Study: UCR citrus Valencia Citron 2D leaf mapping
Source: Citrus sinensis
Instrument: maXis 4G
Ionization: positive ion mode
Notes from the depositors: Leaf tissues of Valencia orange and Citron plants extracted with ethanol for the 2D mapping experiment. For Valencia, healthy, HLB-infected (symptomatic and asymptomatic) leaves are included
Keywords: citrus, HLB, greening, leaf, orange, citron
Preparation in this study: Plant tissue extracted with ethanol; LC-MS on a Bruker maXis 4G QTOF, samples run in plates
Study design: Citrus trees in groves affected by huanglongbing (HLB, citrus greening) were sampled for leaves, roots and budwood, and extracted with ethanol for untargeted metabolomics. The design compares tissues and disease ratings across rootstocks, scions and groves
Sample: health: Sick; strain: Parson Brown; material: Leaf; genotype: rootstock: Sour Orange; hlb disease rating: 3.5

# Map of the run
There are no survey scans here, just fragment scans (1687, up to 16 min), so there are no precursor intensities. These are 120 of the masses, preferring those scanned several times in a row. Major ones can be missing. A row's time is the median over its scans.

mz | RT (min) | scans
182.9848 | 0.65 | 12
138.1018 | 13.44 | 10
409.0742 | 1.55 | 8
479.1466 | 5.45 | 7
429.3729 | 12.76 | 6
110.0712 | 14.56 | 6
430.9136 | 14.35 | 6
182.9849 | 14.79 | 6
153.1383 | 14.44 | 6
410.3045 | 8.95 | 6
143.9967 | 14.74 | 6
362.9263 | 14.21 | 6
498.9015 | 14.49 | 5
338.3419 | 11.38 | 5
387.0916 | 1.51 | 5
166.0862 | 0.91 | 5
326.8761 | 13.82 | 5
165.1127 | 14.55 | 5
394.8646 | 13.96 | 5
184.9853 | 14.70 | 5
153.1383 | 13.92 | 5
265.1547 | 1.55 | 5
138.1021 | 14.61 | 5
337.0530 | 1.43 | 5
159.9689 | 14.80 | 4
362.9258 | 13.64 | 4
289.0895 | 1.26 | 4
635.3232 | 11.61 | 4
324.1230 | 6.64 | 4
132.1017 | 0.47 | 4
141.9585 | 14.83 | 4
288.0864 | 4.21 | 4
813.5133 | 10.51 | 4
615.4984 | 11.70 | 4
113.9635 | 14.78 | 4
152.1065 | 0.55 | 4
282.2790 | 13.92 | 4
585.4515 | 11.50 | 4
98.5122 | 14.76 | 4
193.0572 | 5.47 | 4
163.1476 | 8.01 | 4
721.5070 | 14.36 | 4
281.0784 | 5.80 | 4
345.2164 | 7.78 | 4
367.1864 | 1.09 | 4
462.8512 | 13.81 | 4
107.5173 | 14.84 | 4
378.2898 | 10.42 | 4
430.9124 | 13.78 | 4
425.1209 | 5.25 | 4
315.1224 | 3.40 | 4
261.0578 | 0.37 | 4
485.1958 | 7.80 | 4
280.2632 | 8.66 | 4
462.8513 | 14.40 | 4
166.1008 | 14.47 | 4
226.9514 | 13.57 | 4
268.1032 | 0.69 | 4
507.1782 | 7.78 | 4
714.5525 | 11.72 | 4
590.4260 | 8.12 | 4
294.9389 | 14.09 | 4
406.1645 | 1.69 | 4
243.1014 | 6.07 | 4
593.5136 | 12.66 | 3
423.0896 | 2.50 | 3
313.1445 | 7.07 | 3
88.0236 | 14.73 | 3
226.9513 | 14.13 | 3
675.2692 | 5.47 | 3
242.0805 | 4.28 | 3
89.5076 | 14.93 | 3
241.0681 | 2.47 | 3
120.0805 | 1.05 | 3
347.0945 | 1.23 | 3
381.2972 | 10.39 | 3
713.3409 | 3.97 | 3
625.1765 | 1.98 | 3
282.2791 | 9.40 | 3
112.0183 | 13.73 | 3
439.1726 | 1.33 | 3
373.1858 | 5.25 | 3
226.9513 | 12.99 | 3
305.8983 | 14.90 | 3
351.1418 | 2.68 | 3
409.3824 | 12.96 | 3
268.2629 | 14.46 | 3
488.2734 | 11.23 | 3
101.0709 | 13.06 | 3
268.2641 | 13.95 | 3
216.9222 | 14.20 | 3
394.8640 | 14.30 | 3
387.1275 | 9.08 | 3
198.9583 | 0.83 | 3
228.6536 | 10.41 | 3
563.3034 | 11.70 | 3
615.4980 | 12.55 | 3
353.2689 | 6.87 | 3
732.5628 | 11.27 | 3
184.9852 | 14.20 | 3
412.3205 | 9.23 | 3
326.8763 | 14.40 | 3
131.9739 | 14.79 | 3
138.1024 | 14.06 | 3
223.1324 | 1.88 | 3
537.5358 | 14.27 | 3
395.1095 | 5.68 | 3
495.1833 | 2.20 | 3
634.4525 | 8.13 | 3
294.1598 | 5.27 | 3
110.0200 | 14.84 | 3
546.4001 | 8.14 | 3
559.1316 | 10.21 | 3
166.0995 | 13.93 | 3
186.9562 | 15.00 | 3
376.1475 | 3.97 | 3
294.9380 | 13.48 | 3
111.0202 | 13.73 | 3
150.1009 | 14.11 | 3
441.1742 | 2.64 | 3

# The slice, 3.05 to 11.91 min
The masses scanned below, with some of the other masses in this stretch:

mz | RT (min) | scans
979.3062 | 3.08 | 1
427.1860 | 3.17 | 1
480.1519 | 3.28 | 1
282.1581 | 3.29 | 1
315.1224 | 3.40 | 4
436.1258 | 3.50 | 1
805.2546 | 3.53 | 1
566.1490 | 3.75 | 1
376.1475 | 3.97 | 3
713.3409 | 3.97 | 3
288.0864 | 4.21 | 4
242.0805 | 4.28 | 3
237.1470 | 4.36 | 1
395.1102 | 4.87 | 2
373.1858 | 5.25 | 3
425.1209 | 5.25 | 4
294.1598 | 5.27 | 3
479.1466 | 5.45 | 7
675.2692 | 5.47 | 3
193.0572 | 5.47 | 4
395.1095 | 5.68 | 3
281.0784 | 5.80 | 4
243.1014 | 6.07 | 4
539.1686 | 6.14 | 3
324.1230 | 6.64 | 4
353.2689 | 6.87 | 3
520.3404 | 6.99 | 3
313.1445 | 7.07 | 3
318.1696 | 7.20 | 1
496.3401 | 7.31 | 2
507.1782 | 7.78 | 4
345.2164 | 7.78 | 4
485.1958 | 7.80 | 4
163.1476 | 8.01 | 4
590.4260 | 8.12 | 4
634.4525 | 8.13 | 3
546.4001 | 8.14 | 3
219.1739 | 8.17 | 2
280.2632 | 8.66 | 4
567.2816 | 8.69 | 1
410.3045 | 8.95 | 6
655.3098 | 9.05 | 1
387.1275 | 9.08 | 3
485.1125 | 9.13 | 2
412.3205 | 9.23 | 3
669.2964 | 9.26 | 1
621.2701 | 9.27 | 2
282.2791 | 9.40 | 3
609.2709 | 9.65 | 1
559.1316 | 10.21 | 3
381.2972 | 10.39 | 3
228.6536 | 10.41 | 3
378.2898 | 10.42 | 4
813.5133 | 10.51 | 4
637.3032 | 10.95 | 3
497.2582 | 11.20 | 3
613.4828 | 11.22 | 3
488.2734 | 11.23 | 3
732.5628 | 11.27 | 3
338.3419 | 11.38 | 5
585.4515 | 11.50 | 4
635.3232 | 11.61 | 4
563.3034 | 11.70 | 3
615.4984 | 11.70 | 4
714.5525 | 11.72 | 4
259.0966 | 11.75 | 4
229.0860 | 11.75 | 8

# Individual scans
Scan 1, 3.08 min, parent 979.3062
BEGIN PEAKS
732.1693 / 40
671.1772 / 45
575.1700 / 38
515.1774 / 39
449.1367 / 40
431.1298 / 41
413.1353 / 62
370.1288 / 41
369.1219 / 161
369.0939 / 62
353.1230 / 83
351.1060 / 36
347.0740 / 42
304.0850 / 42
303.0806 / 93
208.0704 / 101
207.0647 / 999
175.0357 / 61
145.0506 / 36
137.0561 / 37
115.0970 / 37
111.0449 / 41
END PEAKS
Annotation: Ion C45H55O24+, likely [M+H]+ of C45H54O24; structure open. Estimated probability 0.90.
Fragment ions:
- 111.0449 = C6H7O2+
- 207.0647 = C11H11O4+
- 347.0740 = C17H15O8+
- 353.1230 = C17H21O8+
- 671.1772 = C29H35O18+

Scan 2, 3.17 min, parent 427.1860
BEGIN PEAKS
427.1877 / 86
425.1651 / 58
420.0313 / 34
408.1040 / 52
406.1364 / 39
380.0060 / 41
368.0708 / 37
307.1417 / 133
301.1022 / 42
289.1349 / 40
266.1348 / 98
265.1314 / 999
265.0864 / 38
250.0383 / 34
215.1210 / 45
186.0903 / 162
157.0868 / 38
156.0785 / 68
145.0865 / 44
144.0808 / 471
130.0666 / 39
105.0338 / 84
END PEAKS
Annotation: Ion C23H27N2O6+, likely [M+H]+ of C23H26N2O6; structure open. Estimated probability 0.91.
Fragment ions:
- 105.0338 = C7H5O+
- 144.0808 = C10H10N+
- 186.0903 = C12H12NO+
- 265.1314 = C17H17N2O+ (C6H10O5 lost)
- 289.1349 = C19H17N2O+ (C4H10O5 lost)
- 427.1877 = C23H27N2O6+ (precursor)
Ranked candidates for C23H26N2O6 [M+H]+:
- O=C(NCCc1cn(C2OC(CO)C(O)C(O)C2O)c2ccccc12)c1ccccc1 (in silico): 23%
- none of these: 77%

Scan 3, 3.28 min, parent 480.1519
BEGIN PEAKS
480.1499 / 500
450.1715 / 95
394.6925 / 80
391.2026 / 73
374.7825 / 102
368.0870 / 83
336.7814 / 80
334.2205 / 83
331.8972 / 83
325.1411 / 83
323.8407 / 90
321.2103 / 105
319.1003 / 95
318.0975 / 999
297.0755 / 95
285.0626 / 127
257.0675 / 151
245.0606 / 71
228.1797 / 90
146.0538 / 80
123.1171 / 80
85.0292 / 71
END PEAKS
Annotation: Ion C22H26NO11+, likely [M+H]+ of C22H25NO11; structure open. A better scan would help confirm this. Estimated probability 0.90.
Fragment ions:
- 85.0292 = C4H5O2+
- 123.1171 = C9H15+
- 245.0606 = C17H9O2+
- 297.0755 = C17H13O5+ (C5H13NO6 lost)
- 318.0975 = C16H16NO6+ (C6H10O5 lost)
- 325.1411 = C20H21O4+ (C2H5NO7 lost)
- 480.1499 = C22H26NO11+ (precursor)

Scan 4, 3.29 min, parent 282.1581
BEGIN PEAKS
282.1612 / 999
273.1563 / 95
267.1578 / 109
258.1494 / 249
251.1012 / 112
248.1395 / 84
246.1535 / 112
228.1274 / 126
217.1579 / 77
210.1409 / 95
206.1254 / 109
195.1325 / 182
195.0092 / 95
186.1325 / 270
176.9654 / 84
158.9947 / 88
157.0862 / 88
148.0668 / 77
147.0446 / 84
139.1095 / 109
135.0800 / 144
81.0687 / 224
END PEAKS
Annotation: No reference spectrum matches. No confident formula. Mass differences fit 3 H2O to 228.1274.

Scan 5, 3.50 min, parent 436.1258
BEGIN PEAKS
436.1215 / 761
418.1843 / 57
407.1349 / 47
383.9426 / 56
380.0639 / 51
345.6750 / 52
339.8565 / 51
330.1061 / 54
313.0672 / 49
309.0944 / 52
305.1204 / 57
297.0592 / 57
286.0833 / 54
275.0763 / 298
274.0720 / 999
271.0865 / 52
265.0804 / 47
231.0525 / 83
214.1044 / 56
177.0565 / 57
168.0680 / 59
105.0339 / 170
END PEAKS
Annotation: Ion formula C20H22NO10+; adduct and structure open. A better scan would help confirm this. Estimated probability 0.93.
Fragment ions:
- 105.0339 = C7H5O+
- 274.0720 = C14H12NO5+ (C6H10O5 lost)
- 297.0592 = C13H13O8+ (C7H9NO2 lost)
- 309.0944 = C15H17O7+ (C5H5NO3 lost)
- 380.0639 = C16H14NO10+ (C4H8 lost)
- 436.1215 = C20H22NO10+ (precursor)

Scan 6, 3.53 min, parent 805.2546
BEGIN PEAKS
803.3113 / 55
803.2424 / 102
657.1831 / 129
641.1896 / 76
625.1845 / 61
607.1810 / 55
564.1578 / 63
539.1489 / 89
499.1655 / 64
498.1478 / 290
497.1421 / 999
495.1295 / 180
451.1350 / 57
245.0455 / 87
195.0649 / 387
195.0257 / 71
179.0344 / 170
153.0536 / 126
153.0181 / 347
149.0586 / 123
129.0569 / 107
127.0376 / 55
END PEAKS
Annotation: Ion formula probably C38H45O19+. Estimated probability 0.51.
Fragment ions:
- 127.0376 = C6H7O3+
- 149.0586 = C9H9O2+
- 153.0181 = C7H5O4+
- 153.0536 = C8H9O3+
- 179.0344 = C9H7O4+
- 195.0649 = C10H11O4+
- 245.0455 = C13H9O5+
- 451.1350 = C25H23O8+
- 497.1421 = C26H25O10+
- 499.1655 = C19H31O15+
- 539.1489 = C17H31O19+
- 657.1831 = C32H33O15+ (C6H12O4 lost)

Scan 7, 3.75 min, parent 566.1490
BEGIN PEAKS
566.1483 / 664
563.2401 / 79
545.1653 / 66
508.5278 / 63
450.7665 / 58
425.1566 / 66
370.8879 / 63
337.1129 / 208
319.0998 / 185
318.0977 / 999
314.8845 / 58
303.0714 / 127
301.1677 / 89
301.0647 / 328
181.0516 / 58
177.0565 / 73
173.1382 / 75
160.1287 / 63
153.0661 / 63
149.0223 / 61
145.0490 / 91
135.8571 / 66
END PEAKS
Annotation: Ion formula probably C25H28NO14+. Estimated probability 0.82.
Fragment ions:
- 145.0490 = C6H9O4+
- 149.0223 = C8H5O3+
- 303.0714 = C12H15O9+
- 318.0977 = C16H16NO6+
- 337.1129 = C13H21O10+
- 425.1566 = C24H25O7+ (CH3NO7 lost)
- 566.1483 = C25H28NO14+ (precursor)

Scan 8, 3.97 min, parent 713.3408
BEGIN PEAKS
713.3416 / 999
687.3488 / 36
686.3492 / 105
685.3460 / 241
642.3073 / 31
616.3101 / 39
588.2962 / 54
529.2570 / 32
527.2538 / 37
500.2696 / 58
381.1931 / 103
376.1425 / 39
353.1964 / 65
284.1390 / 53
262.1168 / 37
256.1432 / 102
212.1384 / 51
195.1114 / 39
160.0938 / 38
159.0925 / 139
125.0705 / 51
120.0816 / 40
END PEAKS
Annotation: Ion C37H45N8O7+, likely [M+H]+ of C37H44N8O7; structure open. Estimated probability 0.94. Class: Carboxylic acids and derivatives.
Fragment ions:
- 120.0816 = C8H10N+
- 125.0705 = C6H9N2O+
- 159.0925 = C10H11N2+
- 212.1384 = C10H18N3O2+
- 256.1432 = C15H18N3O+
- 284.1390 = C16H18N3O2+
- 616.3101 = C34H42N5O6+ (C3H3N3O lost)
- 642.3073 = C34H40N7O6+ (C3H5NO lost)
- 685.3460 = C36H45N8O6+ (CO lost)
- 713.3416 = C37H45N8O7+ (precursor)
Ranked candidates for C37H44N8O7 [M+H]+:
- CC1NC(=O)CNC(=O)CNC(=O)C(Cc2ccccc2)NC(=O)C(Cc2c[nH]c3ccccc23)NC(=O)C2CCCN2C(=O)C2CCCN2C1=O (in silico): 21%
- none of these: 79%

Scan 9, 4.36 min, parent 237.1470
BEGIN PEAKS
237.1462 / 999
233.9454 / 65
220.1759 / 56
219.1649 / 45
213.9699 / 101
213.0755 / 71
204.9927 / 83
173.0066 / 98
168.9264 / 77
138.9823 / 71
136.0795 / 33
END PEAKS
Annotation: Ion formula probably C12H22NaO3+. Another ion of the same compound would help confirm this.

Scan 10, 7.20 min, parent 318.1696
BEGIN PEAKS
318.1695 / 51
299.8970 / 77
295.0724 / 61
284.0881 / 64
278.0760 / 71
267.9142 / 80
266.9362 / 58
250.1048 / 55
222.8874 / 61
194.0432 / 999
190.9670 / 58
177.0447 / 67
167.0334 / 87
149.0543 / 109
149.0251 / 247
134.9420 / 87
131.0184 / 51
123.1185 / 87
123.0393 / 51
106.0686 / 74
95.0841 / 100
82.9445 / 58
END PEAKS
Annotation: Ion formula probably C18H24NO4+. Estimated probability 0.78.
Fragment ions:
- 95.0841 = C7H11+
- 167.0334 = C8H7O4+ (C10H17N lost)
- 194.0432 = C9H8NO4+ (C9H16 lost)
- 250.1048 = C13H16NO4+ (C5H8 lost)
- 318.1695 = C18H24NO4+ (precursor)

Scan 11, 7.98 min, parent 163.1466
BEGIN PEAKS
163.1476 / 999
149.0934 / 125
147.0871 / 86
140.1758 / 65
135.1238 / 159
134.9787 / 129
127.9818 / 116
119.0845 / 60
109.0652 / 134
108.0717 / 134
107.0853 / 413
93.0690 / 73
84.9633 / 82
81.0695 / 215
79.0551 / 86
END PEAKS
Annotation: Ion formula C12H19+; adduct and structure open. A better scan would help confirm this.

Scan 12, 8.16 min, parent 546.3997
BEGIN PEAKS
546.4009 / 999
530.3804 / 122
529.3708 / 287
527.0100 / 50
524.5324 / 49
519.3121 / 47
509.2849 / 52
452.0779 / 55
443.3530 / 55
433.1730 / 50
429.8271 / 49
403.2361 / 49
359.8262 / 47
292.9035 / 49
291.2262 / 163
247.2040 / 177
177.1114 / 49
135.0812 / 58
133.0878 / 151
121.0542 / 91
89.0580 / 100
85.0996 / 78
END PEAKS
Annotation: Ion formula probably C29H56NO8+.

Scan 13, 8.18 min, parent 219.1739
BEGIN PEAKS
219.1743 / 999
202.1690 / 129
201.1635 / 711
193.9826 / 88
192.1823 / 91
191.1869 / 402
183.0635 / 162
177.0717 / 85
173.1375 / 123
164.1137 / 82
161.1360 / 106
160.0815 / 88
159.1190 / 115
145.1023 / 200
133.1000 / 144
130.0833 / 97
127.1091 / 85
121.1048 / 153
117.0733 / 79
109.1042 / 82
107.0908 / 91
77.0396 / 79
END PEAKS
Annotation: Ion formula C15H23O+; adduct and structure open.

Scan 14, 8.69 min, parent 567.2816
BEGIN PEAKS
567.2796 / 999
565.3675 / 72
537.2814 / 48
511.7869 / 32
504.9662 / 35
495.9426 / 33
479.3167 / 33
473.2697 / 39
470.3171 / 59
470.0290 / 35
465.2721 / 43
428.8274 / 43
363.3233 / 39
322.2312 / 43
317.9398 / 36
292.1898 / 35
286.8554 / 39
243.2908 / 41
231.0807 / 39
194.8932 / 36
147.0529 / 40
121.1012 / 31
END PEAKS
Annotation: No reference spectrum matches. No confident formula. Small ions: 121.1012 C9H13+.

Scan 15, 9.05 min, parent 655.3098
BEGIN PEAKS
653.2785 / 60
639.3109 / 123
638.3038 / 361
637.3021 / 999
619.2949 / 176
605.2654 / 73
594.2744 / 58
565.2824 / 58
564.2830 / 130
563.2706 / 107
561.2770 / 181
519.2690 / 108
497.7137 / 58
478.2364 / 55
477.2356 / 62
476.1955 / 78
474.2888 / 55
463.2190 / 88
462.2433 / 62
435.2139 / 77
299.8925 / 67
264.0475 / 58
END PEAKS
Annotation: Ion formula probably C37H43N4O7+. Estimated probability 0.57.
Fragment ions:
- 462.2433 = C32H32NO2+ (C5H11N3O5 lost)
- 476.1955 = C30H26N3O3+ (C7H17NO4 lost)
- 519.2690 = C32H39O6+ (C5H4N4O lost)
- 561.2770 = C36H37N2O4+ (CH6N2O3 lost)
- 563.2706 = C32H39N2O7+ (C5H4N2 lost)
- 564.2830 = C35H38N3O4+ (C2H5NO3 lost)
- 565.2824 = C34H37N4O4+ (C3H6O3 lost)
- 619.2949 = C37H39N4O5+ (2 H2O lost)
- 637.3021 = C37H41N4O6+ (H2O lost)

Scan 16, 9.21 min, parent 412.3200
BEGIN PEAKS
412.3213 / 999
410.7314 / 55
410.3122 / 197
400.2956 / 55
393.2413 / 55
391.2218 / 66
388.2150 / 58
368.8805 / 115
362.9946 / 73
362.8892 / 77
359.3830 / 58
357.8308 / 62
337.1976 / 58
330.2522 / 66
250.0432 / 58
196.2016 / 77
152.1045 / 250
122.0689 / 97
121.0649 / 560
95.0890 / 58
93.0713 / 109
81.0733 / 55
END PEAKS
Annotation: Ion formula C27H42NO2+; adduct and structure open.

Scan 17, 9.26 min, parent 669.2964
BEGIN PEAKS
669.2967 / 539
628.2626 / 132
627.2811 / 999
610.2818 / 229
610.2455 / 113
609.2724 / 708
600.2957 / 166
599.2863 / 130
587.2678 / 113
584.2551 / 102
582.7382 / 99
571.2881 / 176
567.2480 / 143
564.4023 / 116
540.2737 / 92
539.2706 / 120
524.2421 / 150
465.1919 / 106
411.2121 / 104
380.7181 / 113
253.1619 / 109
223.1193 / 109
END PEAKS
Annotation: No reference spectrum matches. No confident formula. Mass differences fit C2H2O to 627.2811, C2H4O2 to 609.2724.

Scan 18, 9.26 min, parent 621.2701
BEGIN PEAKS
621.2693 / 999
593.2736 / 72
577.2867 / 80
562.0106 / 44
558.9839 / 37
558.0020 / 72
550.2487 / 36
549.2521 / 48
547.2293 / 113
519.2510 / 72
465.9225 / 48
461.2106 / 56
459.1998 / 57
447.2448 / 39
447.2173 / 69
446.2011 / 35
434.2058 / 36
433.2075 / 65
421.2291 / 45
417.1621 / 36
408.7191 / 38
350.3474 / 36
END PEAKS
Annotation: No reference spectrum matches. No confident formula. Mass differences fit CO to 593.2736.

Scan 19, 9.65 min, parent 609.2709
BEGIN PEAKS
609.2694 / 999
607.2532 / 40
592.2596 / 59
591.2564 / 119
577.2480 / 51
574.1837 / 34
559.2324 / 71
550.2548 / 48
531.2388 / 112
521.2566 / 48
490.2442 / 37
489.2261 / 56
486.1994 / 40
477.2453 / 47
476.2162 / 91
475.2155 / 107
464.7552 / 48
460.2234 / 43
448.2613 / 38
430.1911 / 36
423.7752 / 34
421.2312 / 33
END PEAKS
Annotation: Ion formula probably C35H37N4O6+. Estimated probability 0.60. Class: Tetrapyrroles and derivatives.
Fragment ions:
- 430.1911 = C29H24N3O+ (C6H13NO5 lost)
- 475.2155 = C30H27N4O2+ (C5H10O4 lost)
- 476.2162 = C27H30N3O5+ (C8H7NO lost)
- 486.1994 = C28H28N3O5+ (C7H9NO lost)
- 521.2566 = C32H33N4O3+ (C3H4O3 lost)
- 531.2388 = C33H31N4O3+ (C2H6O3 lost)
- 559.2324 = C34H31N4O4+
- 577.2480 = C34H33N4O5+ (CH4O lost)
- 591.2564 = C35H35N4O5+ (H2O lost)
- 609.2694 = C35H37N4O6+ (precursor)

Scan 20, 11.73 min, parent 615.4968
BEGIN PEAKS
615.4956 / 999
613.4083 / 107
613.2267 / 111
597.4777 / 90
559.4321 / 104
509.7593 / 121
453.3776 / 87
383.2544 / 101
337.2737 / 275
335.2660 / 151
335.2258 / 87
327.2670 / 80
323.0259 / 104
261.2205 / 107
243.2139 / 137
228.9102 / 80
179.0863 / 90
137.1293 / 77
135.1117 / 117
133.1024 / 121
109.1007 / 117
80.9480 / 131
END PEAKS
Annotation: Ion formula probably C39H67O5+.

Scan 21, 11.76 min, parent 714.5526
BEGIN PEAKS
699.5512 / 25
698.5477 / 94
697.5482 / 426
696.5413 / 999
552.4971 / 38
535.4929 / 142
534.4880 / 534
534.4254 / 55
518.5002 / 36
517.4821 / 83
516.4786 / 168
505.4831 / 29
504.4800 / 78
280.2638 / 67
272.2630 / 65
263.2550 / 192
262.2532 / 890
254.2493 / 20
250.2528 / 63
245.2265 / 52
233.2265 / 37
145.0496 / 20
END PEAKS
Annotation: Tentatively the lipid HexCer 34:2;O3 (C40H75NO9, [M+H]+). Estimated probability 0.51.
Fragment ions:
- 245.2265 = C18H29+
- 250.2528 = C17H32N+
- 262.2532 = C18H32N+
- 280.2638 = C18H34NO+
- 504.4800 = C33H62NO2+
- 516.4786 = C34H62NO2+ (C6H14O7 lost)
- 534.4880 = C34H64NO3+ (C6H12O6 lost)
- 696.5413 = C40H74NO8+ (H2O lost)

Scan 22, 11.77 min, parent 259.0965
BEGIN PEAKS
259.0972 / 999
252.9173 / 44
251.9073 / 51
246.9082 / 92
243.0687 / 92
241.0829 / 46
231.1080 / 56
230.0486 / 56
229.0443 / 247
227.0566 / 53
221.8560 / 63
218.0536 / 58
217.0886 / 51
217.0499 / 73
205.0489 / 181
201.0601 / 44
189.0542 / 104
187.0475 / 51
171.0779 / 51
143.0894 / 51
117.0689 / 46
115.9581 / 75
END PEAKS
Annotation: Ion formula probably C15H15O4+.

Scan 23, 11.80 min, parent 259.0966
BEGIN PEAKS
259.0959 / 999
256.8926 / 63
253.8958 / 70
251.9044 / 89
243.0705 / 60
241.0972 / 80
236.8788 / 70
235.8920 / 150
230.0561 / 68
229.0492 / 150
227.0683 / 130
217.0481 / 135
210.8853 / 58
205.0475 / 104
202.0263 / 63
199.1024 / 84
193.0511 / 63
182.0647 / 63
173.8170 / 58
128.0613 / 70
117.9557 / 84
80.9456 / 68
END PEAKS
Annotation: Ion formula probably C15H15O4+.

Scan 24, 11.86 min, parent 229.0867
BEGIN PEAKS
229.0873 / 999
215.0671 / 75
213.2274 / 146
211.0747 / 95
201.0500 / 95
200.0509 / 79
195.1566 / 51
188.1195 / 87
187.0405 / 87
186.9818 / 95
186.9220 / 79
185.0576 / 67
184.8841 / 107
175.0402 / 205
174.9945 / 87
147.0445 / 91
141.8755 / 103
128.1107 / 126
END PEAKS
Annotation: Ion formula probably C14H13O3+.

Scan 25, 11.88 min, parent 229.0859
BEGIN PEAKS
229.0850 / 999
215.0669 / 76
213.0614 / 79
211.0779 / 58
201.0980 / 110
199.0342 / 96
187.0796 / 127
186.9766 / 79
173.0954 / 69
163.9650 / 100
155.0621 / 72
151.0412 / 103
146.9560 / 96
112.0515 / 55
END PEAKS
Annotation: Ion formula C14H13O3+; adduct and structure open. A better scan would help confirm this.

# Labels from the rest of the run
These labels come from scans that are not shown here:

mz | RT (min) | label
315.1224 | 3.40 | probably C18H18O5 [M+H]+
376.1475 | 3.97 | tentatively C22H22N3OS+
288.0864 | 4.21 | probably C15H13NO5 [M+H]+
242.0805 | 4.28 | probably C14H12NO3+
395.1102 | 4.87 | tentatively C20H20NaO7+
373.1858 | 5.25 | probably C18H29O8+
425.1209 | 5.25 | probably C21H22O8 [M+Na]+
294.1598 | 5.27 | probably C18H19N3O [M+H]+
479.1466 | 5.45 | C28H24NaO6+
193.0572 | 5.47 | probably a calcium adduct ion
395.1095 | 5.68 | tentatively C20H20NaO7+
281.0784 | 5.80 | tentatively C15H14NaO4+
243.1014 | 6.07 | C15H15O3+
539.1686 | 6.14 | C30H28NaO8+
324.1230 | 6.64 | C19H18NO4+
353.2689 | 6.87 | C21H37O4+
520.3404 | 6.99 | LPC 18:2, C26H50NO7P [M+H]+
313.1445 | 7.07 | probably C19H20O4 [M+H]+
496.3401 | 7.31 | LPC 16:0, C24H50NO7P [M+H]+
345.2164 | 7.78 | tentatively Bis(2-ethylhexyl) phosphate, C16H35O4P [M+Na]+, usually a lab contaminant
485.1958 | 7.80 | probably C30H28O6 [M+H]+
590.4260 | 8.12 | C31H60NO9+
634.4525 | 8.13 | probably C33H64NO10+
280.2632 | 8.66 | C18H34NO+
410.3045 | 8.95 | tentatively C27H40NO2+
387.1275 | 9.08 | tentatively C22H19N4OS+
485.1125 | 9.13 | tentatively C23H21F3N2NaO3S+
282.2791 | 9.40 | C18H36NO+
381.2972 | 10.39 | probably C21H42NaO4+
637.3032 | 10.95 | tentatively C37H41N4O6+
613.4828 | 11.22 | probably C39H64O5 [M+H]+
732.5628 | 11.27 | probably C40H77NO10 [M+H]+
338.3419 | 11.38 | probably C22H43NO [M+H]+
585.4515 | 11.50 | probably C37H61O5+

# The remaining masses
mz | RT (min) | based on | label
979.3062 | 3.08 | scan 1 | probably C45H54O24 [M+H]+
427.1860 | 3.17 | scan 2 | probably C23H26N2O6 [M+H]+
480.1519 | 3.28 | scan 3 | probably C22H25NO11 [M+H]+
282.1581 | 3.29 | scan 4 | unknown
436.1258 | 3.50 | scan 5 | probably C20H22NO10+
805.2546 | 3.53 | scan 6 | tentatively C38H45O19+
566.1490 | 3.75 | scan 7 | tentatively C25H28NO14+
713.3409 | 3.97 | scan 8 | probably C37H44N8O7 [M+H]+
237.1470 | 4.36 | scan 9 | tentatively C12H22NaO3+
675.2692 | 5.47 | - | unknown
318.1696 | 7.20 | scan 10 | tentatively C18H24NO4+
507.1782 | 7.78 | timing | probably [M+Na]+ of the molecule that gives 485.1958 (C30H28O6)
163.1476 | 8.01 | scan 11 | probably C12H19+
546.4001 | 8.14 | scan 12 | tentatively C29H56NO8+
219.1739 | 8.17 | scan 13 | probably C15H23O+
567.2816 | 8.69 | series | likely an ethoxylated polymer, in a series 44.026 Da apart in neutral mass
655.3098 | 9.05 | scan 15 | tentatively C37H43N4O7+
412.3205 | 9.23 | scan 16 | probably C27H42NO2+
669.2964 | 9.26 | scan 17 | unknown
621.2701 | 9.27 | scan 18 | unknown
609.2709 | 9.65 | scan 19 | tentatively C35H37N4O6+
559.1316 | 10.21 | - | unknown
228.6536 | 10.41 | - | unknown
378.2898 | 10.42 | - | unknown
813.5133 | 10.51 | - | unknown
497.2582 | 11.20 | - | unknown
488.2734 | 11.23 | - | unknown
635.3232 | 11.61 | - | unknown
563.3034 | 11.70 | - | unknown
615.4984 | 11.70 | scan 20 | tentatively C39H67O5+
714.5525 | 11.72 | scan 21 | tentatively HexCer 34:2;O3, C40H75NO9 [M+H]+
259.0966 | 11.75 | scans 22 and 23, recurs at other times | tentatively C15H15O4+ (perhaps background, or a peak's tail)
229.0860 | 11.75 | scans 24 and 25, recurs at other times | tentatively C14H13O3+ (perhaps background, or a peak's tail)

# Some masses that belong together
- At 7.80 min, 2 masses probably come from one molecule, C30H28O6: 485.1958 [M+H]+ and 507.1782 [M+Na]+.